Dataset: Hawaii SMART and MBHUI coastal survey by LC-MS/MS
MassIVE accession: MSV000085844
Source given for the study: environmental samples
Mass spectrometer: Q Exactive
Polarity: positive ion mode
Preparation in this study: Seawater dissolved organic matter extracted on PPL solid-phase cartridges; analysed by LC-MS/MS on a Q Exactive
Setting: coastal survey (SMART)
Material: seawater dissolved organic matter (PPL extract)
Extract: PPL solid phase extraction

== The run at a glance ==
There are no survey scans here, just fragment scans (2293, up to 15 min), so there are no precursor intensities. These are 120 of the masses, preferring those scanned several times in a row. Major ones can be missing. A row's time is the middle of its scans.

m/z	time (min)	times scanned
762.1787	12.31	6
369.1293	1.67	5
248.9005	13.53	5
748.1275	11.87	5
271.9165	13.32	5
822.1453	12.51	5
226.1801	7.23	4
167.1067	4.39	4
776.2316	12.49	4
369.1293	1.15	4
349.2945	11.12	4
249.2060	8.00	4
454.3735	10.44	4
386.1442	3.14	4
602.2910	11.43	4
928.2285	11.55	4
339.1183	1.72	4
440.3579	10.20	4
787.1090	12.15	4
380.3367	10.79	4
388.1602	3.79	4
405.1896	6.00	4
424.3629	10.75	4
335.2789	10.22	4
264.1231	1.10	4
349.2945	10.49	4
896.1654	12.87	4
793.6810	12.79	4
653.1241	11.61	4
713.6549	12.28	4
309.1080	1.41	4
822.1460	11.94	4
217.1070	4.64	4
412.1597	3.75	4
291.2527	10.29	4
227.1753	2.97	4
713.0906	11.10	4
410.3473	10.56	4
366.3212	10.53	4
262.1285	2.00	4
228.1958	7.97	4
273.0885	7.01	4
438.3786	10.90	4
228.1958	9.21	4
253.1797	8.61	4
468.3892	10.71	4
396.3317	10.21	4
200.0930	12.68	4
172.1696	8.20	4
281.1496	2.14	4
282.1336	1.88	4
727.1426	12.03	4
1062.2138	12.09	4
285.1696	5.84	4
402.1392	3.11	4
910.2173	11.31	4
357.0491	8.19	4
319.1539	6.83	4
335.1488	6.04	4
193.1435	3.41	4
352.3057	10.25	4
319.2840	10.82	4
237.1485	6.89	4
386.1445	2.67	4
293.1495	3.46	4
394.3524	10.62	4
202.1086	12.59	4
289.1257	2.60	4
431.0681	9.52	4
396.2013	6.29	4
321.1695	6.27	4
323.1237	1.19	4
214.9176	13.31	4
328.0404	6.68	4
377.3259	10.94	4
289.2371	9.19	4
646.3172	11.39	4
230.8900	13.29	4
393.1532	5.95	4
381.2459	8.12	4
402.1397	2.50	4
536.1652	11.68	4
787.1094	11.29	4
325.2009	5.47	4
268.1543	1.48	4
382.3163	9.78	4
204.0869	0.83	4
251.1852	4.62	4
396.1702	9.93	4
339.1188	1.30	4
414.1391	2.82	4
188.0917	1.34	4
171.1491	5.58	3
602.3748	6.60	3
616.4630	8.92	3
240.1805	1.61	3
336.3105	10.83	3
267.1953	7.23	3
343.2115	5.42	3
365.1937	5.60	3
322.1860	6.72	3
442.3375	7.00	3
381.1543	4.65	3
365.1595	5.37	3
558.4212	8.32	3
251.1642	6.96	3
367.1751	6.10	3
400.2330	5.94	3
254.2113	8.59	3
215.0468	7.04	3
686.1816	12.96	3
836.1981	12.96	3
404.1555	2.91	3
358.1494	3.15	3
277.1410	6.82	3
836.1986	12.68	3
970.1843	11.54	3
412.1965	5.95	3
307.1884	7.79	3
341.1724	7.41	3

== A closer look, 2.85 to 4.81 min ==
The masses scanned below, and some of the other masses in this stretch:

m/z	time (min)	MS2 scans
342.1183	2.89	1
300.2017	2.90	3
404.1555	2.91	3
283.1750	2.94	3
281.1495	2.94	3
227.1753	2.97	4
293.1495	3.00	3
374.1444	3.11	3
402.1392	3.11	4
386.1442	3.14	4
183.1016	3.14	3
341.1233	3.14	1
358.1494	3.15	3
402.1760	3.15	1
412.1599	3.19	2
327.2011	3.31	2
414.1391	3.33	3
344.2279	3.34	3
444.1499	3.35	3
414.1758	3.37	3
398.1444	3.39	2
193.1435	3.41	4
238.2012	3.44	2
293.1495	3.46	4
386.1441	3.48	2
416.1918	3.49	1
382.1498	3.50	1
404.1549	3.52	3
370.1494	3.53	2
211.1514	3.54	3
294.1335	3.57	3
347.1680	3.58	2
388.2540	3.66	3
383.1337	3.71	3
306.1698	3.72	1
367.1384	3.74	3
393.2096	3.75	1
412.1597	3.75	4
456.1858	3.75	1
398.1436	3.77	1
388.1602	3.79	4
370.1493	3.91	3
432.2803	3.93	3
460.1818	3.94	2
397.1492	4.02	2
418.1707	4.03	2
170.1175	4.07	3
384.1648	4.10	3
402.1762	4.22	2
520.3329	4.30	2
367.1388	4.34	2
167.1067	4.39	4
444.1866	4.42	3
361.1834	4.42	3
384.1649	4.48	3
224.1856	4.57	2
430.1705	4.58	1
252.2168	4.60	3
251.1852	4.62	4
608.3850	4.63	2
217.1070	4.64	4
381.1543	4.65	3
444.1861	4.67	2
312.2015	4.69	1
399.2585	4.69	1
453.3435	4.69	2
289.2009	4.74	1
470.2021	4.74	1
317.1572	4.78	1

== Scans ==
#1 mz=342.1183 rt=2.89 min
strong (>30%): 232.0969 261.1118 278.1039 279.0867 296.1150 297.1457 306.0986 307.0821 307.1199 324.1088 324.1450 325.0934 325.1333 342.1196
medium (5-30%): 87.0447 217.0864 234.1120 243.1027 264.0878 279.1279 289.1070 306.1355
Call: Ion C15H20NO8+, likely [M+H]+ of C15H19NO8; structure open.
Peaks: 342.1196 precursor; 325.0934 C15H17O8+ (NH3 lost); 324.1088 C15H18NO7+ (H2O lost); 307.0821 C15H15O7+ (H2O + NH3 lost); 306.0986 C15H16NO6+ (2 H2O lost); 279.0867 C14H15O6+ (CH5NO2 lost); 278.1039 C14H16NO5+ (CH2O2 + H2O lost); 264.0878 C13H14NO5+ (C2H6O3 lost); 232.0969 C13H14NO3+; 217.0864 C13H13O3+; 87.0447 C4H7O2+

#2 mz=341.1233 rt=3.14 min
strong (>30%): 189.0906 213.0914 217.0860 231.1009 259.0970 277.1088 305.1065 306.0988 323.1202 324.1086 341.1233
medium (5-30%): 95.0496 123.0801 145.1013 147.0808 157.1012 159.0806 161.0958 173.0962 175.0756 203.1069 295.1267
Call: Ion C16H21O8+, likely [M+H]+ of C16H20O8; structure open.
Peaks: 341.1233 precursor; 277.1088 C15H17O5+ (CH2O2 + H2O lost); 259.0970 C15H15O4+; 217.0860 C13H13O3+; 213.0914 C14H13O2+; 203.1069 C13H15O2+; 189.0906 C12H13O2+; 175.0756 C11H11O2+; 173.0962 C12H13O+; 161.0958 C11H13O+; 159.0806 C11H11O+; 157.1012 C12H13+; 147.0808 C10H11O+; 145.1013 C11H13+; 123.0801 C8H11O+; 95.0496 C6H7O+

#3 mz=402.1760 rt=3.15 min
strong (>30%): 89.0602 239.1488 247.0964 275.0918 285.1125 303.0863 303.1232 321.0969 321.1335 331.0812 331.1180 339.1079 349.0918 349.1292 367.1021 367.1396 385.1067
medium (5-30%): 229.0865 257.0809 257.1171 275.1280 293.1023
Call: Ion C18H28NO9+, likely [M+NH4]+ of C18H24O9; structure open.
Peaks: 367.1396 C18H23O8+ (H2O + NH3 lost); 349.1292 C18H21O7+ (2 H2O + NH3 lost); 339.1079 C16H19O8+; 331.1180 C18H19O6+; 321.1335 C17H21O6+; 321.0969 C16H17O7+; 303.1232 C17H19O5+; 303.0863 C16H15O6+; 293.1023 C15H17O6+; 285.1125 C17H17O4+; 275.1280 C16H19O4+; 275.0918 C15H15O5+; 257.1171 C16H17O3+; 257.0809 C15H13O4+; 239.1488 C10H23O6+; 89.0602 C4H9O2+

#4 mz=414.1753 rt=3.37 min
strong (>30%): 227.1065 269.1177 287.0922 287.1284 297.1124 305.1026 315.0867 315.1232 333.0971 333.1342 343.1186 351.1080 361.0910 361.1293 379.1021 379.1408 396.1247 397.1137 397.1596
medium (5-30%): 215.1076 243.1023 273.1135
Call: Ion C19H28NO9+, likely [M+NH4]+ of C19H24O9; structure open.
Peaks: 379.1408 C19H23O8+ (H2O + NH3 lost); 361.1293 C19H21O7+ (2 H2O + NH3 lost); 351.1080 C17H19O8+; 343.1186 C19H19O6+; 333.1342 C18H21O6+; 333.0971 C17H17O7+; 315.1232 C18H19O5+; 315.0867 C17H15O6+; 305.1026 C16H17O6+; 297.1124 C18H17O4+; 287.1284 C17H19O4+; 287.0922 C16H15O5+; 273.1135 C16H17O4+; 269.1177 C17H17O3+; 227.1065 C15H15O2+; 215.1076 C14H15O2+

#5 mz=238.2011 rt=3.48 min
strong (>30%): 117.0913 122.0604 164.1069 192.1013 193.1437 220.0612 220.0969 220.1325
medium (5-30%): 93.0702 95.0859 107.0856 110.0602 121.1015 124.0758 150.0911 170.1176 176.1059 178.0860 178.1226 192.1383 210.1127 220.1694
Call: Ion formula probably C11H28NO4+. The call may need more than this one scan.

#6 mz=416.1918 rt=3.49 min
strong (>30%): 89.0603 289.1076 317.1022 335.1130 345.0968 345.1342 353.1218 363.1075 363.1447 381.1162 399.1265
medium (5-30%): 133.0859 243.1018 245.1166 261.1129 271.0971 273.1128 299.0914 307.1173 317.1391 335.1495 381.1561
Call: Ion C19H30NO9+, likely [M+NH4]+ of C19H26O9; structure open.
Peaks: 381.1561 C19H25O8+ (H2O + NH3 lost); 363.1447 C19H23O7+ (2 H2O + NH3 lost); 345.1342 C19H21O6+; 335.1495 C18H23O6+; 335.1130 C17H19O7+; 317.1391 C18H21O5+; 317.1022 C17H17O6+; 299.0914 C17H15O5+; 289.1076 C16H17O5+; 273.1128 C16H17O4+; 271.0971 C16H15O4+; 133.0859 C6H13O3+; 89.0603 C4H9O2+

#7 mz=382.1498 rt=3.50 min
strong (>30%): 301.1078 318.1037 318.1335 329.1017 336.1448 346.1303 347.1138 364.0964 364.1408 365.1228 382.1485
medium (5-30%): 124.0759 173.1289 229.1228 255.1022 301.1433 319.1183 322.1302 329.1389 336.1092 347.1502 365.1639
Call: Precursor loses H2O to 364.1408, H2O + NH3 to 347.1138, 2 H2O to 346.1303, CH2O2 to 336.1448. Small ions: 173.1289 C8H17N2O2+, 124.0759 C7H10NO+.

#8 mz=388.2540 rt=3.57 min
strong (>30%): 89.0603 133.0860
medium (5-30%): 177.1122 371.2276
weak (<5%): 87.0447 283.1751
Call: Best structure, with high confidence: Octaethylene glycol, OCCOCCOCCOCCOCCOCCOCCOCCO (C16H34O9, [M+NH4]+). Class: Organooxygen compounds.
Candidates for C16H34O9 [M+NH4]+, with the chance of each: Octaethylene glycol, OCCOCCOCCOCCOCCOCCOCCOCCO: 91%; none of these: 9%
Peaks: 371.2276 C16H35O9+ (NH3 lost); 177.1122 C8H17O4+ (piece *CCOCCOCCOCCO); 133.0860 C6H13O3+ (piece *CCOCCOCCO); 89.0603 C4H9O2+ (piece *CCOCCO); 87.0447 C4H7O2+

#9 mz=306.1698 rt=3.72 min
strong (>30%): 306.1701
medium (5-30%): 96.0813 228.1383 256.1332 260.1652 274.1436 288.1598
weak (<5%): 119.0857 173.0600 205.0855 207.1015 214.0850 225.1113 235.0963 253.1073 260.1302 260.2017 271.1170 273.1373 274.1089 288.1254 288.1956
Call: Ion C17H24NO4+, likely [M+H]+ of C17H23NO4; structure open.
Peaks: 306.1701 precursor; 288.1598 C17H22NO3+ (H2O lost); 260.1652 C16H22NO2+ (CH2O2 lost); 256.1332 C16H18NO2+; 235.0963 C13H15O4+ (C4H9N lost); 228.1383 C15H18NO+ (C2H6O3 lost); 207.1015 C12H15O3+ (C5H9NO lost); 173.0600 C11H9O2+; 119.0857 C9H11+; 96.0813 C6H10N+

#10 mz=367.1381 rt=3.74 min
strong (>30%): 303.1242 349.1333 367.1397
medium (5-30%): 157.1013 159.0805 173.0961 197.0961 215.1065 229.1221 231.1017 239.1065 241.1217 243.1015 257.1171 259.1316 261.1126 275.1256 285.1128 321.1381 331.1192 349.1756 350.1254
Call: Ion C18H23O8+, likely [M+H]+ of C18H22O8; structure open.
Peaks: 367.1397 precursor; 331.1192 C18H19O6+ (2 H2O lost); 303.1242 C17H19O5+ (CH2O2 + H2O lost); 285.1128 C17H17O4+; 261.1126 C15H17O4+; 257.1171 C16H17O3+; 243.1015 C15H15O3+; 239.1065 C16H15O2+; 231.1017 C14H15O3+; 229.1221 C15H17O2+; 215.1065 C14H15O2+; 197.0961 C14H13O+; 173.0961 C12H13O+; 159.0805 C11H11O+; 157.1013 C12H13+

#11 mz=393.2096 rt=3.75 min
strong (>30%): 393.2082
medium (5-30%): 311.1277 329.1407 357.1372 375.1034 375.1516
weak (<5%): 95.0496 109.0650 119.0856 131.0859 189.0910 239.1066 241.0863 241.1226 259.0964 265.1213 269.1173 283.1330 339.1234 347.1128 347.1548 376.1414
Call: Appears at about the same time as scan 8, and together they fit one molecule, C16H34O9, as [M+NH4]+ there and [M+Na]+ here. Without that clue: Small ions: 131.0859 C10H11+, 119.0856 C9H11+, 109.0650 C7H9O+, 95.0496 C6H7O+.

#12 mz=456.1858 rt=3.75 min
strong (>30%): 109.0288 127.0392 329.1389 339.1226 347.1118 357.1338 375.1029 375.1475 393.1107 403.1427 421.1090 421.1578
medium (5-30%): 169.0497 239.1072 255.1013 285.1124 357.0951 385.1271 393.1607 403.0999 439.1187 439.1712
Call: Ion formula probably C21H30NO10+.

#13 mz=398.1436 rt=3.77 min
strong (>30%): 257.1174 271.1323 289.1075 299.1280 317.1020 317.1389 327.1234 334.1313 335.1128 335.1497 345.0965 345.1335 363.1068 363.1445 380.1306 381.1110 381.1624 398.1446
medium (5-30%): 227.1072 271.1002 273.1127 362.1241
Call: The ion is C18H24NO9+.

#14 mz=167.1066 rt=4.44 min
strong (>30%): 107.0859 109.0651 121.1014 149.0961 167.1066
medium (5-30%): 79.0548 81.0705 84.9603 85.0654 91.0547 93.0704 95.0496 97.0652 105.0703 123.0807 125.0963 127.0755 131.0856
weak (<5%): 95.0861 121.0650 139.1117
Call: The ion is C10H15O2+.
Peaks: 167.1066 precursor; 149.0961 C10H13O+ (H2O lost); 131.0856 C10H11+ (2 H2O lost); 127.0755 C7H11O2+ (C3H4 lost); 125.0963 C8H13O+ (C2H2O lost); 123.0807 C8H11O+ (C2H4O lost); 121.1014 C9H13+ (CH2O2 lost); 121.0650 C8H9O+ (C2H6O lost); 109.0651 C7H9O+ (C3H6O lost); 107.0859 C8H11+ (C2H4O2 lost); 105.0703 C8H9+ (C2H6O2 lost); 97.0652 C6H9O+ (C4H6O lost); 95.0496 C6H7O+ (C4H8O lost); 93.0704 C7H9+ (C3H6O2 lost); 91.0547 C7H7+ (C3H8O2 lost); 85.0654 C5H9O+ (C5H6O lost); 81.0705 C6H9+ (C4H6O2 lost); 79.0548 C6H7+ (C4H8O2 lost)

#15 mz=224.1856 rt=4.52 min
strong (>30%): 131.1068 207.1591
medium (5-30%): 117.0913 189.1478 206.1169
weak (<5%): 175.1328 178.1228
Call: Ion C10H26NO4+, likely [M+NH4]+ of C10H22O4; structure open. Class: Organooxygen compounds.
Candidates for C10H22O4 [M+NH4]+, with the chance of each: COCC(C)OCC(C)OCC(C)O: 8%; 3-[3-(3-methoxypropoxy)propoxy]propan-1-ol, COCCCOCCCOCCCO: 7%; 1-[1-(2-methoxypropoxy)propan-2-yloxy]propan-2-ol, COC(C)COCC(C)OCC(C)O: 7%; 1-[2-(2-methoxypropoxy)propoxy]propan-2-ol, COC(C)COC(C)COCC(C)O: 3%; none of these: 75%
Peaks: 207.1591 C10H23O4+ (NH3 lost); 175.1328 C9H19O3+; 131.1068 C7H15O2+; 117.0913 C6H13O2+

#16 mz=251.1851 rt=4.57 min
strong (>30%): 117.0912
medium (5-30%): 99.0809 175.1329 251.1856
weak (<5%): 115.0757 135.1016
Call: The ion is C12H27O5+. Class: Organooxygen compounds.
Peaks: 251.1856 precursor; 175.1329 C9H19O3+ (C3H8O2 lost); 117.0912 C6H13O2+; 99.0809 C6H11O+

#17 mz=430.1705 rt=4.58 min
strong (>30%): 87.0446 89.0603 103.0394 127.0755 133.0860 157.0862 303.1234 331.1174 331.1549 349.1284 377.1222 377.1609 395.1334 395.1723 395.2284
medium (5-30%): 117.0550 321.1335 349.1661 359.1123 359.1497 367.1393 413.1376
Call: Ion C19H28NO10+, likely [M+NH4]+ of C19H24O10; structure open.
Peaks: 367.1393 C18H23O8+ (CH5NO2 lost); 349.1284 C18H21O7+; 331.1174 C18H19O6+; 321.1335 C17H21O6+; 303.1234 C17H19O5+; 157.0862 C8H13O3+; 133.0860 C6H13O3+; 127.0755 C7H11O2+; 117.0550 C5H9O3+; 103.0394 C4H7O3+; 89.0603 C4H9O2+; 87.0446 C4H7O2+

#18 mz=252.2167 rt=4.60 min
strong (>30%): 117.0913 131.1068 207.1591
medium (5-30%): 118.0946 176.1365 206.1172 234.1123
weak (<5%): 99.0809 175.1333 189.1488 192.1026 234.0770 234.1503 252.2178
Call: Ion C12H30NO4+, likely [M+NH4]+ of C12H26O4; structure open. Class: Organooxygen compounds.
Peaks: 252.2178 precursor; 207.1591 C10H23O4+ (C2H7N lost); 131.1068 C7H15O2+; 117.0913 C6H13O2+

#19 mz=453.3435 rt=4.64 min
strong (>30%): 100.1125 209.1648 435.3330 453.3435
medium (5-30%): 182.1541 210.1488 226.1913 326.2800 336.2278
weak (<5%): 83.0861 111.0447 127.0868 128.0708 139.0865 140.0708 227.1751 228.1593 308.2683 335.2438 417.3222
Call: The ion is C24H45N4O4+. Class: Lactams.
Peaks: 453.3435 precursor; 435.3330 C24H43N4O3+ (H2O lost); 417.3222 C24H41N4O2+ (2 H2O lost); 326.2800 C18H36N3O2+; 228.1593 C12H22NO3+; 227.1751 C12H23N2O2+; 226.1913 C12H24N3O+; 210.1488 C12H20NO2+; 209.1648 C12H21N2O+; 182.1541 C11H20NO+; 140.0708 C7H10NO2+; 139.0865 C7H11N2O+; 128.0708 C6H10NO2+; 127.0868 C6H11N2O+; 111.0447 C6H7O2+; 100.1125 C6H14N+; 83.0861 C6H11+

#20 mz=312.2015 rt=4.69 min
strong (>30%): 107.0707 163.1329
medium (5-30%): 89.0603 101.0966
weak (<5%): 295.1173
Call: Ion C13H30NO7+, likely [M+NH4]+ of C13H26O7; structure open.
Candidates for C13H26O7 [M+NH4]+, with the chance of each: CCCCOCCOCCOC1OCC(O)C(O)C1O (in silico): 11%; none of these: 89%
Peaks: 163.1329 C8H19O3+; 107.0707 C4H11O3+; 101.0966 C6H13O+; 89.0603 C4H9O2+

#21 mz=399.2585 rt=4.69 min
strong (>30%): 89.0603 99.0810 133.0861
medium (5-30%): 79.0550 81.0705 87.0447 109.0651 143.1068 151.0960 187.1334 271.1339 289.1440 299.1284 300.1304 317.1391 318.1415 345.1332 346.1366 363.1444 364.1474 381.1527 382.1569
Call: Ion C18H39O9+, likely [M+H]+ of C18H38O9; structure open.
Peaks: 187.1334 C10H19O3+; 151.0960 C6H15O4+; 143.1068 C8H15O2+; 133.0861 C6H13O3+; 109.0651 C7H9O+; 99.0810 C6H11O+; 89.0603 C4H9O2+; 87.0447 C4H7O2+; 81.0705 C6H9+; 79.0550 C6H7+

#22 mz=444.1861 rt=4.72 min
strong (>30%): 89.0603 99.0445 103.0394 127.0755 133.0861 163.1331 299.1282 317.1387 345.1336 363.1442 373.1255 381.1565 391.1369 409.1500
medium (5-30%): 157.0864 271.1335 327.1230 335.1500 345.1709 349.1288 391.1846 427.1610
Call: The ion is C20H30NO10+.
Peaks: 427.1610 C20H27O10+ (NH3 lost); 409.1500 C20H25O9+ (H2O + NH3 lost); 391.1846 C17H29NO9+•; 381.1565 C19H25O8+ (CH5NO2 lost); 363.1442 C19H23O7+; 349.1288 C18H21O7+; 345.1336 C19H21O6+; 335.1500 C18H23O6+; 327.1230 C19H19O5+; 317.1387 C18H21O5+; 299.1282 C18H19O4+; 271.1335 C17H19O3+; 163.1331 C8H19O3+; 157.0864 C8H13O3+; 133.0861 C6H13O3+; 127.0755 C7H11O2+; 103.0394 C4H7O3+; 99.0445 C5H7O2+; 89.0603 C4H9O2+

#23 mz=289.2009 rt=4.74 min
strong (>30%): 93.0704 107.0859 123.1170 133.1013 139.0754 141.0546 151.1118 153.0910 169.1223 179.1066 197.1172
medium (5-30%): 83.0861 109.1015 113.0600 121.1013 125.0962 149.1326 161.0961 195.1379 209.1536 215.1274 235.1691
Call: The ion is C15H29O5+.
Peaks: 235.1691 C15H23O2+ (3 H2O lost); 209.1536 C13H21O2+; 195.1379 C12H19O2+; 169.1223 C10H17O2+; 153.0910 C9H13O2+; 151.1118 C10H15O+; 149.1326 C11H17+; 141.0546 C7H9O3+; 139.0754 C8H11O2+; 133.1013 C10H13+; 125.0962 C8H13O+; 123.1170 C9H15+; 121.1013 C9H13+; 113.0600 C6H9O2+; 109.1015 C8H13+; 107.0859 C8H11+; 93.0704 C7H9+; 83.0861 C6H11+

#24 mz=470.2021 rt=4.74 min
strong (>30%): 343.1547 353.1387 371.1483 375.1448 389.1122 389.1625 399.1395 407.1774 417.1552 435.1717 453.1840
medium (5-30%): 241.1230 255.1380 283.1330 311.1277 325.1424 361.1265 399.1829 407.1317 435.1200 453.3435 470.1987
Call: Ion C22H32NO10+, likely [M+NH4]+ of C22H28O10; structure open.
Peaks: 470.1987 precursor; 417.1552 C22H25O8+ (2 H2O + NH3 lost); 375.1448 C20H23O7+; 353.1387 C21H21O5+; 343.1547 C20H23O5+; 311.1277 C19H19O4+; 255.1380 C17H19O2+; 241.1230 C16H17O2+

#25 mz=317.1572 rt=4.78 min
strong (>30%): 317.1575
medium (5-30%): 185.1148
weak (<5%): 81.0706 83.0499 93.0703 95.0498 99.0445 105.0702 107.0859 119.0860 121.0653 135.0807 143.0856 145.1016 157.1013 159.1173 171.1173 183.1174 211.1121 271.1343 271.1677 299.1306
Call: The ion is C13H26NaO7+. This ion alone may not settle the call.
Peaks: 317.1575 precursor; 185.1148 C8H18NaO3+; 171.1173 C13H15+; 159.1173 C12H15+; 157.1013 C12H13+; 145.1016 C11H13+; 143.0856 C11H11+; 135.0807 C9H11O+; 121.0653 C8H9O+; 119.0860 C9H11+; 107.0859 C8H11+; 105.0702 C8H9+; 99.0445 C5H7O2+; 95.0498 C6H7O+; 93.0703 C7H9+; 83.0499 C5H7O+; 81.0706 C6H9+

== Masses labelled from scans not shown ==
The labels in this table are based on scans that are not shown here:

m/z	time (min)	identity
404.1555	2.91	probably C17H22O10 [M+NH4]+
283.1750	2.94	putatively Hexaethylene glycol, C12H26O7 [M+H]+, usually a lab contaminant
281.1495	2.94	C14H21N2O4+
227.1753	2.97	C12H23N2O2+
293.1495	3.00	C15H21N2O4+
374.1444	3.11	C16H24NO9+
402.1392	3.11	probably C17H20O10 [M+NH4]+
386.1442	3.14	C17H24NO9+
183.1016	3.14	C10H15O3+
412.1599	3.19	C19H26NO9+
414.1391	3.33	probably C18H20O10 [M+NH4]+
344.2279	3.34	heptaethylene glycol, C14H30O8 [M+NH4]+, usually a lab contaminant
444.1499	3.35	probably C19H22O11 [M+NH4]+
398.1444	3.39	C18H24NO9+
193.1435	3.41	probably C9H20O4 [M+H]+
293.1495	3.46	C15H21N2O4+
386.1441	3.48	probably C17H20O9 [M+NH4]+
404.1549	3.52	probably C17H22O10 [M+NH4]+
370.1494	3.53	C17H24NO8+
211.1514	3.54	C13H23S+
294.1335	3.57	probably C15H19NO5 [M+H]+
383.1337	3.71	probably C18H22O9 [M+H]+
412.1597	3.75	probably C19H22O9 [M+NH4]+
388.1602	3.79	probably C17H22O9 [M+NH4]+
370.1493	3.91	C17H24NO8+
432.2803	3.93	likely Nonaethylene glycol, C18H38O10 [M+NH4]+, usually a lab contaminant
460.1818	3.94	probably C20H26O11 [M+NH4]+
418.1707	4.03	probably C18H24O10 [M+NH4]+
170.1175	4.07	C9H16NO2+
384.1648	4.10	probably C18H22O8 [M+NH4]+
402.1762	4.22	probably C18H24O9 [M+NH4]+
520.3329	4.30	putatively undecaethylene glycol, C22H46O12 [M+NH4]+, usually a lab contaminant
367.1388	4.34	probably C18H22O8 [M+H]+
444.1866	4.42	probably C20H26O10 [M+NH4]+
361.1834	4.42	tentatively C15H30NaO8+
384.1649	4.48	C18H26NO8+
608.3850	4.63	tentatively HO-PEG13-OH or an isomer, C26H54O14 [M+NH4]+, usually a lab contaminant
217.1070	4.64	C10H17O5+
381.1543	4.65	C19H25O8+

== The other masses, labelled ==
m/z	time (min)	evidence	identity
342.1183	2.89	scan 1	probably C15H19NO8 [M+H]+
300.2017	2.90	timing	probably [M+NH4]+ of the molecule that gives 283.1750 (putatively Hexaethylene glycol), usually a lab contaminant
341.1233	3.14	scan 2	probably C16H20O8 [M+H]+
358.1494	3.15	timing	probably [M+NH4]+ of the molecule that gives 341.1233 (C16H20O8)
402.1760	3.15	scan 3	probably C18H24O9 [M+NH4]+
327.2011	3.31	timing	probably [M+H]+ of the molecule that gives 344.2279 (heptaethylene glycol), usually a lab contaminant
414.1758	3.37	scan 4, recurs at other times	probably C19H24O9 [M+NH4]+ (perhaps background, or a peak's tail)
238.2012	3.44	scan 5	tentatively C11H28NO4+
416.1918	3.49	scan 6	probably C19H26O9 [M+NH4]+
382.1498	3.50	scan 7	not assigned
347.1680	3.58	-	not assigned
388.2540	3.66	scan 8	Octaethylene glycol, C16H34O9 [M+NH4]+, usually a lab contaminant
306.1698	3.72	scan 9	probably C17H23NO4 [M+H]+
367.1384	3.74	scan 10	probably C18H22O8 [M+H]+
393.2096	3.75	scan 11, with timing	probably [M+Na]+ of the molecule that gives 388.2540 (Octaethylene glycol), usually a lab contaminant
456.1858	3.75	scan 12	tentatively C21H30NO10+
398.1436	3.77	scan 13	probably C18H24NO9+
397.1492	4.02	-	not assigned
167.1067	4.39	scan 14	C10H15O2+
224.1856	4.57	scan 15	probably C10H22O4 [M+NH4]+
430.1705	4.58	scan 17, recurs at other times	probably C19H24O10 [M+NH4]+ (perhaps background, or a peak's tail)
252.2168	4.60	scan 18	probably C12H26O4 [M+NH4]+
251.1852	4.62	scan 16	C12H27O5+
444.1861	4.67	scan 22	C20H30NO10+
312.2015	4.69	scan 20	probably C13H26O7 [M+NH4]+
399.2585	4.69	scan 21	probably C18H38O9 [M+H]+
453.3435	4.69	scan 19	C24H45N4O4+
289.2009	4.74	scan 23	C15H29O5+
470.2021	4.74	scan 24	probably C22H28O10 [M+NH4]+
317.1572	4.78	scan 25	probably C13H26NaO7+

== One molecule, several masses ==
- At 2.94 min, 2 masses probably come from one molecule, putatively Hexaethylene glycol (C12H26O7), usually a lab contaminant: 283.1750 [M+H]+ and 300.2017 [M+NH4]+.
- At 3.14 min, 2 masses probably come from one molecule, C16H20O8: 341.1233 [M+H]+ and 358.1494 [M+NH4]+.
- At 3.34 min, 2 masses probably come from one molecule, heptaethylene glycol (C14H30O8), usually a lab contaminant: 344.2279 [M+NH4]+ and 327.2011 [M+H]+.
- At 3.66 min, 2 masses probably come from one molecule, Octaethylene glycol (C16H34O9), usually a lab contaminant: 388.2540 [M+NH4]+ and 393.2096 [M+Na]+.